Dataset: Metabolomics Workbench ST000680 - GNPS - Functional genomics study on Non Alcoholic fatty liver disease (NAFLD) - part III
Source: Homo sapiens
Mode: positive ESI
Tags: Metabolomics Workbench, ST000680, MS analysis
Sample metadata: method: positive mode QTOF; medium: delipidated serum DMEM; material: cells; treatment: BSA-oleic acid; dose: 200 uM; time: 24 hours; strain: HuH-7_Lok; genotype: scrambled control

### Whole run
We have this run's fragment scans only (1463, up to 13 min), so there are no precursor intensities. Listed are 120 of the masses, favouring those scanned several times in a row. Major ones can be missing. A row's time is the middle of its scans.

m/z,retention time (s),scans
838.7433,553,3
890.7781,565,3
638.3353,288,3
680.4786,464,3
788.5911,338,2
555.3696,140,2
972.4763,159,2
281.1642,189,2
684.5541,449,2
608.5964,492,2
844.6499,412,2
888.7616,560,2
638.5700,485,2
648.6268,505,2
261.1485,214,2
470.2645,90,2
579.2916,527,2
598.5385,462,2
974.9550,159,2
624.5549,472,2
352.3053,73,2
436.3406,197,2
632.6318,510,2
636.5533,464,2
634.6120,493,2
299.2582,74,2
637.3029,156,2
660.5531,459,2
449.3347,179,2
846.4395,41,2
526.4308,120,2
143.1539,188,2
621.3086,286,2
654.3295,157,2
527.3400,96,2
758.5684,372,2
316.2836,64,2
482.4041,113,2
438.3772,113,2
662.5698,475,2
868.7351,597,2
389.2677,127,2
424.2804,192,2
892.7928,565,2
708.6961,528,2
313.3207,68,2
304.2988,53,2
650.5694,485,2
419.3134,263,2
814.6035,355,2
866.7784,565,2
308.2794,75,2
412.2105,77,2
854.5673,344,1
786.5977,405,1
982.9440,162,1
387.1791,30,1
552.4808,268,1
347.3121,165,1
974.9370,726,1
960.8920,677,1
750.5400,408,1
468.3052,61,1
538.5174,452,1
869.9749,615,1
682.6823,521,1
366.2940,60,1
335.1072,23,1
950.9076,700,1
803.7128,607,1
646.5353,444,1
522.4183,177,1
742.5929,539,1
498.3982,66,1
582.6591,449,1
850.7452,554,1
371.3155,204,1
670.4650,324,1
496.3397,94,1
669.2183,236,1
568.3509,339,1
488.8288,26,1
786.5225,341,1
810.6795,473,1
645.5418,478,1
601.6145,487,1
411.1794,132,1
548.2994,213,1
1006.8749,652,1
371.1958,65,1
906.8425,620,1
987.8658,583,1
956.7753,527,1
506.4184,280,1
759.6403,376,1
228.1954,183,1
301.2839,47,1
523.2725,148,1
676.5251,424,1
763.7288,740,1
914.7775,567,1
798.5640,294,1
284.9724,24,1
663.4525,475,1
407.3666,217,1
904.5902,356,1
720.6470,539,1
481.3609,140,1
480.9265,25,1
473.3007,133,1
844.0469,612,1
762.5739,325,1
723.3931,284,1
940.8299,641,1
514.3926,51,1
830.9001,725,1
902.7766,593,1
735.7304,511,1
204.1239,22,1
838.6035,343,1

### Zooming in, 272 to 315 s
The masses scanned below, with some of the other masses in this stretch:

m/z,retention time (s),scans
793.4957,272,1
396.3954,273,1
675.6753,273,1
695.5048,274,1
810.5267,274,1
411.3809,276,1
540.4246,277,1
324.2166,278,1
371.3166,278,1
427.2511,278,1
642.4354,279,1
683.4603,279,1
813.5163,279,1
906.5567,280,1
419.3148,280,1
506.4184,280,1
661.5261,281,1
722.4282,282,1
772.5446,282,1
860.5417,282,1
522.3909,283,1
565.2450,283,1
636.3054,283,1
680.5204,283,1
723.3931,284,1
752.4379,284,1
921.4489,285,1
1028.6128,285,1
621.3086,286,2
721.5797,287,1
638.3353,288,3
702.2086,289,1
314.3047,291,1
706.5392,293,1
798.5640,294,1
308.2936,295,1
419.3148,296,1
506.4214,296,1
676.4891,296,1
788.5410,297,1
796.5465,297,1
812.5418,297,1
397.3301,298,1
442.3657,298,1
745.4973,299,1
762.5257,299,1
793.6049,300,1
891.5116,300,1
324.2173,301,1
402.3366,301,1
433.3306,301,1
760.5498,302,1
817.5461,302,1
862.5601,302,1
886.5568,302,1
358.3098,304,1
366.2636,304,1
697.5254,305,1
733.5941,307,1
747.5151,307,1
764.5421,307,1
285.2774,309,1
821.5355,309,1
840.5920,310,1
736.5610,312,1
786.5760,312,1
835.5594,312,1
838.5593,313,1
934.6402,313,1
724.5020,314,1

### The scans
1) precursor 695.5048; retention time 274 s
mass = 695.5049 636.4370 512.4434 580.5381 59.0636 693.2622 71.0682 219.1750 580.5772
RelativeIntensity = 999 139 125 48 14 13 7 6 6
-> [M+Na]+ of SM 32:2;O2, C37H73N2O6P.
Annotated peaks:
219.1750 C15H23O+
636.4370 C34H64NNaO6P+ loss of C3H9N
695.5049 precursor

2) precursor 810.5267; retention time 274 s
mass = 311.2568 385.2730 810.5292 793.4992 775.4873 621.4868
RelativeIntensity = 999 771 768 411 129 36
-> Ion C44H77NO10P+, likely [M+NH4]+ of C44H73O10P; structure open. Class: Glycerophospholipids.
Annotated peaks:
311.2568 C19H35O3+
775.4873 C44H72O9P+ loss of H2O + NH3
793.4992 C44H74O10P+ loss of NH3
810.5292 precursor

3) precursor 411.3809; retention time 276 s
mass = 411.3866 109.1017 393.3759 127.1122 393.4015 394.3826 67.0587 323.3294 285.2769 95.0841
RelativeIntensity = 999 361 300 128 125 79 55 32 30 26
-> Small ions: 127.1122 C8H15O+, 109.1017 C8H13+. No formula scored well. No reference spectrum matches.

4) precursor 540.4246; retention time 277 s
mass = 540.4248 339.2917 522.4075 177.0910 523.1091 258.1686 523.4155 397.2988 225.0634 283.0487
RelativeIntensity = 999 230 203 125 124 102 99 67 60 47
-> Ion formula probably C31H58NO6+.

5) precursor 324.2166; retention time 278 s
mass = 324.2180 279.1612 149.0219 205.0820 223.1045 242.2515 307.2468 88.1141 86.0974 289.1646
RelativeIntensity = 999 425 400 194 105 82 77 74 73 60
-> Ion formula C18H30NO4+; adduct and structure open. A better scan would help confirm this.

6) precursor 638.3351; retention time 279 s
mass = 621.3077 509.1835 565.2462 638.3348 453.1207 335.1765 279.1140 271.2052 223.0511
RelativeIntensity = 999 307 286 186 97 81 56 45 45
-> Ion formula probably C33H54NO7P2+.
Annotated peaks:
223.0511 C11H12O3P+
271.2052 C19H27O+
279.1140 C15H20O3P+
335.1765 C19H28O3P+
453.1207 C21H27O7P2+
509.1835 C25H35O7P2+
565.2462 C29H43O7P2+ loss of C4H11N
621.3077 C33H51O7P2+ loss of NH3
638.3348 precursor
Candidates for C33H50O7P2 [M+NH4]+, with the chance of each:
39% CC(C)(C)c1ccc(OP2OCC3(CO2)COP(=O)(Oc2ccc(C(C)(C)C)cc2C(C)(C)C)OC3)c(C(C)(C)C)c1
61% none of these

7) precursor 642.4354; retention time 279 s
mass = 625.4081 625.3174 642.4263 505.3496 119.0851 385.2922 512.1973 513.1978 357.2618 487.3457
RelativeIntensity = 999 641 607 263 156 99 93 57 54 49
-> Losses from the precursor: NH3 to 625.4081. Small ions: 119.0851 C9H11+. No formula scored well. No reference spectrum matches.

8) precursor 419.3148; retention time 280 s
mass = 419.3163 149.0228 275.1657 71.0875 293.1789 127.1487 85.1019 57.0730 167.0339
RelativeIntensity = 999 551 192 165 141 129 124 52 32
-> Likely Diisononyl phthalate, CC(C)CCCCCCOC(=O)c1ccccc1C(=O)OCCCCCCC(C)C or a close isomer (C26H42O4, [M+H]+). Class: Benzene and substituted derivatives.
Annotated peaks:
85.1019 C6H13+
127.1487 C9H19+
149.0228 C8H5O3+
167.0339 C8H7O4+
419.3163 precursor

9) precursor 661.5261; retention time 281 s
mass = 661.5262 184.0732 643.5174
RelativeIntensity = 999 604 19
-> Ion C36H74N2O6P+, likely [M+H]+ of C36H73N2O6P; structure open. Class: Sphingolipids.
Annotated peaks:
184.0732 C5H15NO4P+
661.5262 precursor

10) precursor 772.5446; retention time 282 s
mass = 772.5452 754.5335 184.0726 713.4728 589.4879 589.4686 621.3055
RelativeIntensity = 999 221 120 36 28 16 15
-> Losses from the precursor: H2O to 754.5335, C3H9N to 713.4728. No formula scored well. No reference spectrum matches.

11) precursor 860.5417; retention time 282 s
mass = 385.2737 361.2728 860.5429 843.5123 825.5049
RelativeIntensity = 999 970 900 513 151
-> Ion formula probably C48H79NO10P+.
Annotated peaks:
361.2728 C23H37O3+
385.2737 C25H37O3+
825.5049 C48H74O9P+ loss of H2O + NH3
843.5123 C48H76O10P+ loss of NH3
860.5429 precursor

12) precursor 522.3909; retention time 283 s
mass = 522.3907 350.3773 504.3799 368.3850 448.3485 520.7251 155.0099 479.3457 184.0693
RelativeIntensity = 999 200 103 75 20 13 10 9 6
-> A weak lead: LPE O-22:1, C27H56NO6P, [M+H]+.
Annotated peaks:
155.0099 C3H8O5P+
350.3773 C24H48N+
504.3799 C27H55NO5P+ loss of H2O
522.3907 precursor

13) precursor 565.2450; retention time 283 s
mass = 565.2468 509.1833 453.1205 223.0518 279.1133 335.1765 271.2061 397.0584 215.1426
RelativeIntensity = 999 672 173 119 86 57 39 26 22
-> Ion formula probably C29H43O7P2+.
Annotated peaks:
223.0518 C11H12O3P+
271.2061 C19H27O+
453.1205 C21H27O7P2+
509.1833 C25H35O7P2+ loss of C4H8
565.2468 precursor

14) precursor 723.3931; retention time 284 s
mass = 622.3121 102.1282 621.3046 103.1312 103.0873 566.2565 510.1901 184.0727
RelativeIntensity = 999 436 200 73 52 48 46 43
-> Small ions: 103.0873 C4H11N2O+, 102.1282 C6H16N+. No formula scored well. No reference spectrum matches.

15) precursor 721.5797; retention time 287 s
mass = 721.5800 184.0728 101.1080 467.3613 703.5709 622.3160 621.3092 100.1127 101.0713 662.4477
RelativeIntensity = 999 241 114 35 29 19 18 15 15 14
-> Losses from the precursor: H2O to 703.5709. Small ions: 101.1080 C5H13N2+, 101.0713 C4H9N2O+, 100.1127 C6H14N+. Candidate ion formulas, none certain: C39H82N2O7P+ 0.26. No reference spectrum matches.

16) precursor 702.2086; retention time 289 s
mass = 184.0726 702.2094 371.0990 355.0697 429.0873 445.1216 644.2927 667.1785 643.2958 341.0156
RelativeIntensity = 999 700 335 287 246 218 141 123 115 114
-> Reads as siloxane background ion.

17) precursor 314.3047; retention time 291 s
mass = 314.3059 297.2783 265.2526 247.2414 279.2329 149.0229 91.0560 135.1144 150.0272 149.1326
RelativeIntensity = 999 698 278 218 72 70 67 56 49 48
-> A weak lead: FA 18:1 methyl ester, C19H36O2, [M+NH4]+. A better scan would help confirm this.
Annotated peaks:
149.1326 C11H17+
247.2414 C18H31+
265.2526 C18H33O+
297.2783 C19H37O2+ loss of NH3
314.3059 precursor

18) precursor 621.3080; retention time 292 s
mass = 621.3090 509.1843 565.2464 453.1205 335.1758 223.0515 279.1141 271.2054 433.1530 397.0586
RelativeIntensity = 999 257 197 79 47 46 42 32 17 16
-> Ion C33H51O7P2+, likely [M+H]+ of C33H50O7P2; structure open. Class: Benzene and substituted derivatives.
Annotated peaks:
223.0515 C11H12O3P+
271.2054 C19H27O+
279.1141 C15H20O3P+
397.0586 C17H19O7P2+
433.1530 C19H31O7P2+
453.1205 C21H27O7P2+
509.1843 C25H35O7P2+
565.2464 C29H43O7P2+ loss of C4H8
621.3090 precursor

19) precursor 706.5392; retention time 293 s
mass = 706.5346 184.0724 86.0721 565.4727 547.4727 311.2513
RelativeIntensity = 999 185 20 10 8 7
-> Fragments are those of a phosphatidylcholine. Mass fits PC 30:0, C38H76NO8P, as [M+H]+.
Annotated peaks:
184.0724 C5H15NO4P+
547.4727 C35H63O4+
565.4727 C35H66O3P+
706.5346 precursor

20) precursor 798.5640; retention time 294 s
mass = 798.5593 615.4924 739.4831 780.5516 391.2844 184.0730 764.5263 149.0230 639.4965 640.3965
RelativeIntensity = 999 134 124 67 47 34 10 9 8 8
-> Probably PC 34:1;O, C42H82NO9P, as [M+Na]+.
Annotated peaks:
149.0230 C8H5O3+
391.2844 C24H39O4+
640.3965 C32H60NNaO8P+
780.5516 C42H80NNaO8P+ loss of H2O
798.5593 precursor

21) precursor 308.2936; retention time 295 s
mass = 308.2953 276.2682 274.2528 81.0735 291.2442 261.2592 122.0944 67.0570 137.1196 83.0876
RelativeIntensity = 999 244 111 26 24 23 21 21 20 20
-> Ion formula probably C20H38NO+.
Annotated peaks:
274.2528 C19H32N+
276.2682 C19H34N+ loss of CH4O
308.2953 precursor
Candidates for C20H37NO [M+H]+, with the chance of each:
18% 7-Butyl-8-methoxy-2-pentyl-1-azaspiro[5.5]undec-1-ene, CCCCCC1=NC2(CCC1)CCCC(OC)C2CCCC
82% none of these

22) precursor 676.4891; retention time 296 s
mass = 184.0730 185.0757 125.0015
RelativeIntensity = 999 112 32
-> Level 3: PC 28:1 | C36H70NO8P | [M+H]+. Sum composition; the individual chains are not resolved.
Annotated peaks:
184.0730 C5H15NO4P+

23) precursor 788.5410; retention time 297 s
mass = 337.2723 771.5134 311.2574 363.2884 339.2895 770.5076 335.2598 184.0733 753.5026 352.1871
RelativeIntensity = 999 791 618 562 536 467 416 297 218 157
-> Ion formula C42H79NO10P+; adduct and structure open. Class: Glycerophospholipids.
Annotated peaks:
184.0733 C5H15NO4P+
311.2574 C19H35O3+
337.2723 C21H37O3+
339.2895 C21H39O3+
352.1871 C15H31NO6P+
363.2884 C23H39O3+
753.5026 C42H74O9P+ loss of H2O + NH3
770.5076 C42H75O10P+•
771.5134 C42H76O10P+ loss of NH3

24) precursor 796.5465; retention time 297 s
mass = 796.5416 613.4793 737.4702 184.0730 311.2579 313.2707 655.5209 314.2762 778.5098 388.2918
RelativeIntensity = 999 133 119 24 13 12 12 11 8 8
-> Ion formula probably C42H80NNaO9P+. Class: Glycerophospholipids. A better scan would help confirm this.
Annotated peaks:
311.2579 C19H35O3+
655.5209 C40H73NaO3P+
737.4702 C39H71NaO9P+ loss of C3H9N
796.5416 precursor

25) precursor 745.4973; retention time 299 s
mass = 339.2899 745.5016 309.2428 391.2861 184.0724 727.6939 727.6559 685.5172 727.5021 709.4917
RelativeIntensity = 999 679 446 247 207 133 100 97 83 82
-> Ion C40H74O10P+, likely [M+H]+ of C40H73O10P; structure open. Class: Glycerophospholipids.
Annotated peaks:
309.2428 C19H33O3+
339.2899 C21H39O3+
391.2861 C24H39O4+
745.5016 precursor

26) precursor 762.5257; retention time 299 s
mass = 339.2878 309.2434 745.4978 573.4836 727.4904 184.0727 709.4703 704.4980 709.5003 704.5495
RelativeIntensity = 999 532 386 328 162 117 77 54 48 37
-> Appears at about the same time as scan 25, and together they fit one molecule, C40H73O10P, as [M+H]+ there and [M+NH4]+ here. Level 3: PG 34:3 | C40H73O10P | [M+NH4]+.
Annotated peaks:
309.2434 C19H33O3+
339.2878 C21H39O3+
709.5003 C37H74O10P+ loss of C3H3N
727.4904 C40H72O9P+ loss of H2O + NH3
745.4978 C40H74O10P+ loss of NH3

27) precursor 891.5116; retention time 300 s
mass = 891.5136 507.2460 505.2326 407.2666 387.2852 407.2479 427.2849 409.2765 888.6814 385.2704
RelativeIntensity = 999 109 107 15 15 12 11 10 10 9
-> Ion formula probably C50H77NaO10P+.
Annotated peaks:
387.2852 C23H40NaO3+
407.2666 C22H41NaO3P+
427.2849 C27H39O4+
507.2460 C25H41NaO7P+
891.5136 precursor

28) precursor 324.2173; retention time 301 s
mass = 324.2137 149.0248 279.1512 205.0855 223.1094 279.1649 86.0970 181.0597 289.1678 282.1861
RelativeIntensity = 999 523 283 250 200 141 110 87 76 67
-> Ion formula probably C18H30NO4+. This spectrum alone may not be enough to confirm it.

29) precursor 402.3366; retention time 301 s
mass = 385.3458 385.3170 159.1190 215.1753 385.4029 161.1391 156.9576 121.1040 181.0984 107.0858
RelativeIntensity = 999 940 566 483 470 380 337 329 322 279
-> Small ions: 161.1391 C6H17N4O+, 107.0858 C8H11+. No formula scored well. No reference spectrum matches.

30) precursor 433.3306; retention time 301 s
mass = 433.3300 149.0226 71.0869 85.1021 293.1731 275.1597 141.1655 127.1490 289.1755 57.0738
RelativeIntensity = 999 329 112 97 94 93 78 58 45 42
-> Ion C27H45O4+, likely [M+H]+ of C27H44O4; structure open. Class: Benzene and substituted derivatives. A better scan would help confirm this.
Annotated peaks:
85.1021 C6H13+
127.1490 C9H19+
149.0226 C8H5O3+
293.1731 C17H25O4+
433.3300 precursor
Candidates for C27H44O4 [M+H]+, with the chance of each:
13% 2-O-decyl 1-O-nonyl benzene-1,2-dicarboxylate, CCCCCCCCCCOC(=O)c1ccccc1C(=O)OCCCCCCCCC
87% none of these

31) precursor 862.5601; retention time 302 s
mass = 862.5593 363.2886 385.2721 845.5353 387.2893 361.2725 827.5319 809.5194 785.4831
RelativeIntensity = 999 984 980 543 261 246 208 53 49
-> Ion formula probably C48H81NO10P+.
Annotated peaks:
361.2725 C23H37O3+
363.2886 C23H39O3+
387.2893 C25H39O3+
845.5353 C48H78O10P+ loss of NH3
862.5593 precursor

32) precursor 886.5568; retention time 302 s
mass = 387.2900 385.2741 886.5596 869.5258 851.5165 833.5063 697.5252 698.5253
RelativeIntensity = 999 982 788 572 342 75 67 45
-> Ion C50H81NO10P+, likely [M+NH4]+ of C50H77O10P; structure open. Class: Glycerophospholipids.
Annotated peaks:
385.2741 C25H37O3+
387.2900 C25H39O3+
698.5253 C43H73NO4P+
886.5596 precursor

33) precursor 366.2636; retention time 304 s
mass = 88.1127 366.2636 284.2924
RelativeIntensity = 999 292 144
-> Ion formula probably C21H36NO4+. A better scan would help confirm this.
Annotated peaks:
88.1127 C5H14N+
366.2636 precursor

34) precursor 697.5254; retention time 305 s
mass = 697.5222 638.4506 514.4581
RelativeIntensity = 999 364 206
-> [M+Na]+ of SM 32:1;O2, C37H75N2O6P.
Annotated peaks:
514.4581 C32H61NNaO2+
638.4506 C34H66NNaO6P+ loss of C3H9N
697.5222 precursor

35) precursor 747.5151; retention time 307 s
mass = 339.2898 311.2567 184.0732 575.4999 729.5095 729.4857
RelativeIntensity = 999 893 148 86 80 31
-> Ion C40H76O10P+, likely [M+H]+ of C40H75O10P; structure open. Class: Glycerophospholipids.
Annotated peaks:
311.2567 C19H35O3+
339.2898 C21H39O3+
575.4999 C37H67O4+
729.5095 C40H74O9P+ loss of H2O

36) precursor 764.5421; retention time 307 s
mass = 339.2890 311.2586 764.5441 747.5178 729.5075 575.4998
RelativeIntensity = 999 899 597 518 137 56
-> Elutes with scan 35, and the two masses fit one molecule, C40H75O10P, as [M+H]+ there and [M+NH4]+ here. The ion is then C40H79NO10P+.
Annotated peaks:
311.2586 C19H35O3+
339.2890 C21H39O3+
729.5075 C40H74O9P+ loss of H2O + NH3
747.5178 C40H76O10P+ loss of NH3
764.5441 precursor

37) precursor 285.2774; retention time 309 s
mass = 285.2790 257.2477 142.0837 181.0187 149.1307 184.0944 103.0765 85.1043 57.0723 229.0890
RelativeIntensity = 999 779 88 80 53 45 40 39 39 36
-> [M+H]+ of C18H36O2; a weak lead is ethyl hexadecanoate, CCCCCCCCCCCCCCCC(=O)OCC or something close to it. Class: Fatty Acyls. A better scan would help confirm this.
Annotated peaks:
257.2477 C16H33O2+ loss of C2H4
285.2790 precursor
Candidates for C18H36O2 [M+H]+, with the chance of each:
18% ethyl hexadecanoate, CCCCCCCCCCCCCCCC(=O)OCC
12% stearic acid, CCCCCCCCCCCCCCCCCC(=O)O
70% none of these

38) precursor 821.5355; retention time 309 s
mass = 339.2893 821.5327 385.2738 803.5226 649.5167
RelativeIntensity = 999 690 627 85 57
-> Ion formula probably C46H78O10P+.
Annotated peaks:
339.2893 C21H39O3+
385.2738 C25H37O3+
803.5226 C46H76O9P+ loss of H2O
821.5327 precursor

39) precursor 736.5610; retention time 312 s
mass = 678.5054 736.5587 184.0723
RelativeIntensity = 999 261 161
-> Ion formula probably C44H71N7NaO+. A better scan would help confirm this.
Annotated peaks:
678.5054 C42H65N5NaO+ loss of C2H6N2
736.5587 precursor

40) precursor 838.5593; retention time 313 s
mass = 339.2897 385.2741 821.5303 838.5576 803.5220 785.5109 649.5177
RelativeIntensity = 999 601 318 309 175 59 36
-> Ion formula probably C46H81NO10P+.
Annotated peaks:
339.2897 C21H39O3+
385.2741 C25H37O3+
785.5109 C46H74O8P+ loss of 2 H2O + NH3
803.5220 C46H76O9P+ loss of H2O + NH3
821.5303 C46H78O10P+ loss of NH3
838.5576 precursor

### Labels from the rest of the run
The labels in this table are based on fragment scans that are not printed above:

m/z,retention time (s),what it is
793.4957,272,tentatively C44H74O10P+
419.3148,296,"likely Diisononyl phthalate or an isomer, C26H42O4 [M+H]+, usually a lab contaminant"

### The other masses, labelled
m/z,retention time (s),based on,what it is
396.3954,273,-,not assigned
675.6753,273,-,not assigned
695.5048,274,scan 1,"SM 32:2;O2, C37H73N2O6P [M+Na]+"
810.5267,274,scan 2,probably C44H73O10P [M+NH4]+
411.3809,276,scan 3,not assigned
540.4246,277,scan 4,tentatively C31H58NO6+
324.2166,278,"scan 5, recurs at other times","probably C18H30NO4+ (perhaps background, or a peak's tail)"
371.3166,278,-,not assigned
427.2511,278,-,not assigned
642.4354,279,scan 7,not assigned
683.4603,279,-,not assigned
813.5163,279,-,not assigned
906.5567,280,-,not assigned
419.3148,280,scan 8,"likely Diisononyl phthalate or an isomer, C26H42O4 [M+H]+, usually a lab contaminant"
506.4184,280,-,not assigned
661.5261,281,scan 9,probably C36H73N2O6P [M+H]+
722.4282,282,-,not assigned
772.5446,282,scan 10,not assigned
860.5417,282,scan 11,tentatively C48H79NO10P+
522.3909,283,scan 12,"tentatively LPE O-22:1, C27H56NO6P [M+H]+"
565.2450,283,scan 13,tentatively C29H43O7P2+
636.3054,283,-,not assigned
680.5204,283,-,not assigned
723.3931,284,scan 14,not assigned
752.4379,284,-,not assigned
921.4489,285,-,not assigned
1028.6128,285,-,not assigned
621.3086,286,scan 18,probably C33H50O7P2 [M+H]+
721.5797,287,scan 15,not assigned
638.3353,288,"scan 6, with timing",probably [M+NH4]+ of the molecule that gives 621.3086 (C33H50O7P2)
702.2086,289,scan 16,probably a siloxane background ion
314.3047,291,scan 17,"tentatively FA 18:1 methyl ester, C19H36O2 [M+NH4]+"
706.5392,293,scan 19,"PC 30:0, C38H76NO8P [M+H]+"
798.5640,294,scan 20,"likely PC 34:1;O, C42H82NO9P [M+Na]+"
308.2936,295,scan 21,tentatively C20H38NO+
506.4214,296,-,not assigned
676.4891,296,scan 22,"PC 28:1, C36H70NO8P [M+H]+"
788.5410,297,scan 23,C42H79NO10P+
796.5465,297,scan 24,tentatively C42H80NNaO9P+
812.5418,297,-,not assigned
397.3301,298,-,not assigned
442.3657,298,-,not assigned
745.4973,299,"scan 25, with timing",probably [M+H]+ of the molecule that gives 762.5257 (PG 34:3 or its isomer BMP)
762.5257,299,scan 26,"PG 34:3 or its isomer BMP, C40H73O10P [M+NH4]+"
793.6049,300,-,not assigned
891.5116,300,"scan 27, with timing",probably [M+Na]+ of the molecule that gives 886.5568 (C50H77O10P)
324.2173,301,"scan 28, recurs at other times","tentatively C18H30NO4+ (perhaps background, or a peak's tail)"
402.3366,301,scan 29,not assigned
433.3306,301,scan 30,probably C27H44O4 [M+H]+
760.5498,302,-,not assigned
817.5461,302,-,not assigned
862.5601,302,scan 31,tentatively C48H81NO10P+
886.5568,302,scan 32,probably C50H77O10P [M+NH4]+
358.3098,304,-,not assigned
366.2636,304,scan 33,tentatively C21H36NO4+
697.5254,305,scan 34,"SM 32:1;O2, C37H75N2O6P [M+Na]+"
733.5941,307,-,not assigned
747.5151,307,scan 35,probably C40H75O10P [M+H]+
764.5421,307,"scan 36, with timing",probably [M+NH4]+ of the molecule that gives 747.5151 (C40H75O10P)
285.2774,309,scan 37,"tentatively ethyl hexadecanoate or an isomer, C18H36O2 [M+H]+"
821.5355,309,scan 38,tentatively C46H78O10P+
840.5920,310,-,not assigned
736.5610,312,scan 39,tentatively C44H71N7NaO+
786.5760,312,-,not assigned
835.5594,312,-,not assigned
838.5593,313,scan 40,tentatively C46H81NO10P+
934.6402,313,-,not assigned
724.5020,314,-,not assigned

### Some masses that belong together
- At 286 s, 2 masses probably come from one molecule, C33H50O7P2: 621.3086 [M+H]+ and 638.3353 [M+NH4]+.
- At 299 s, 2 masses probably come from one molecule, PG 34:3 or its isomer BMP (C40H73O10P): 762.5257 [M+NH4]+ and 745.4973 [M+H]+.
- At 302 s, 2 masses probably come from one molecule, C50H77O10P: 886.5568 [M+NH4]+ and 891.5116 [M+Na]+.
- At 307 s, 2 masses probably come from one molecule, C40H75O10P: 747.5151 [M+H]+ and 764.5421 [M+NH4]+.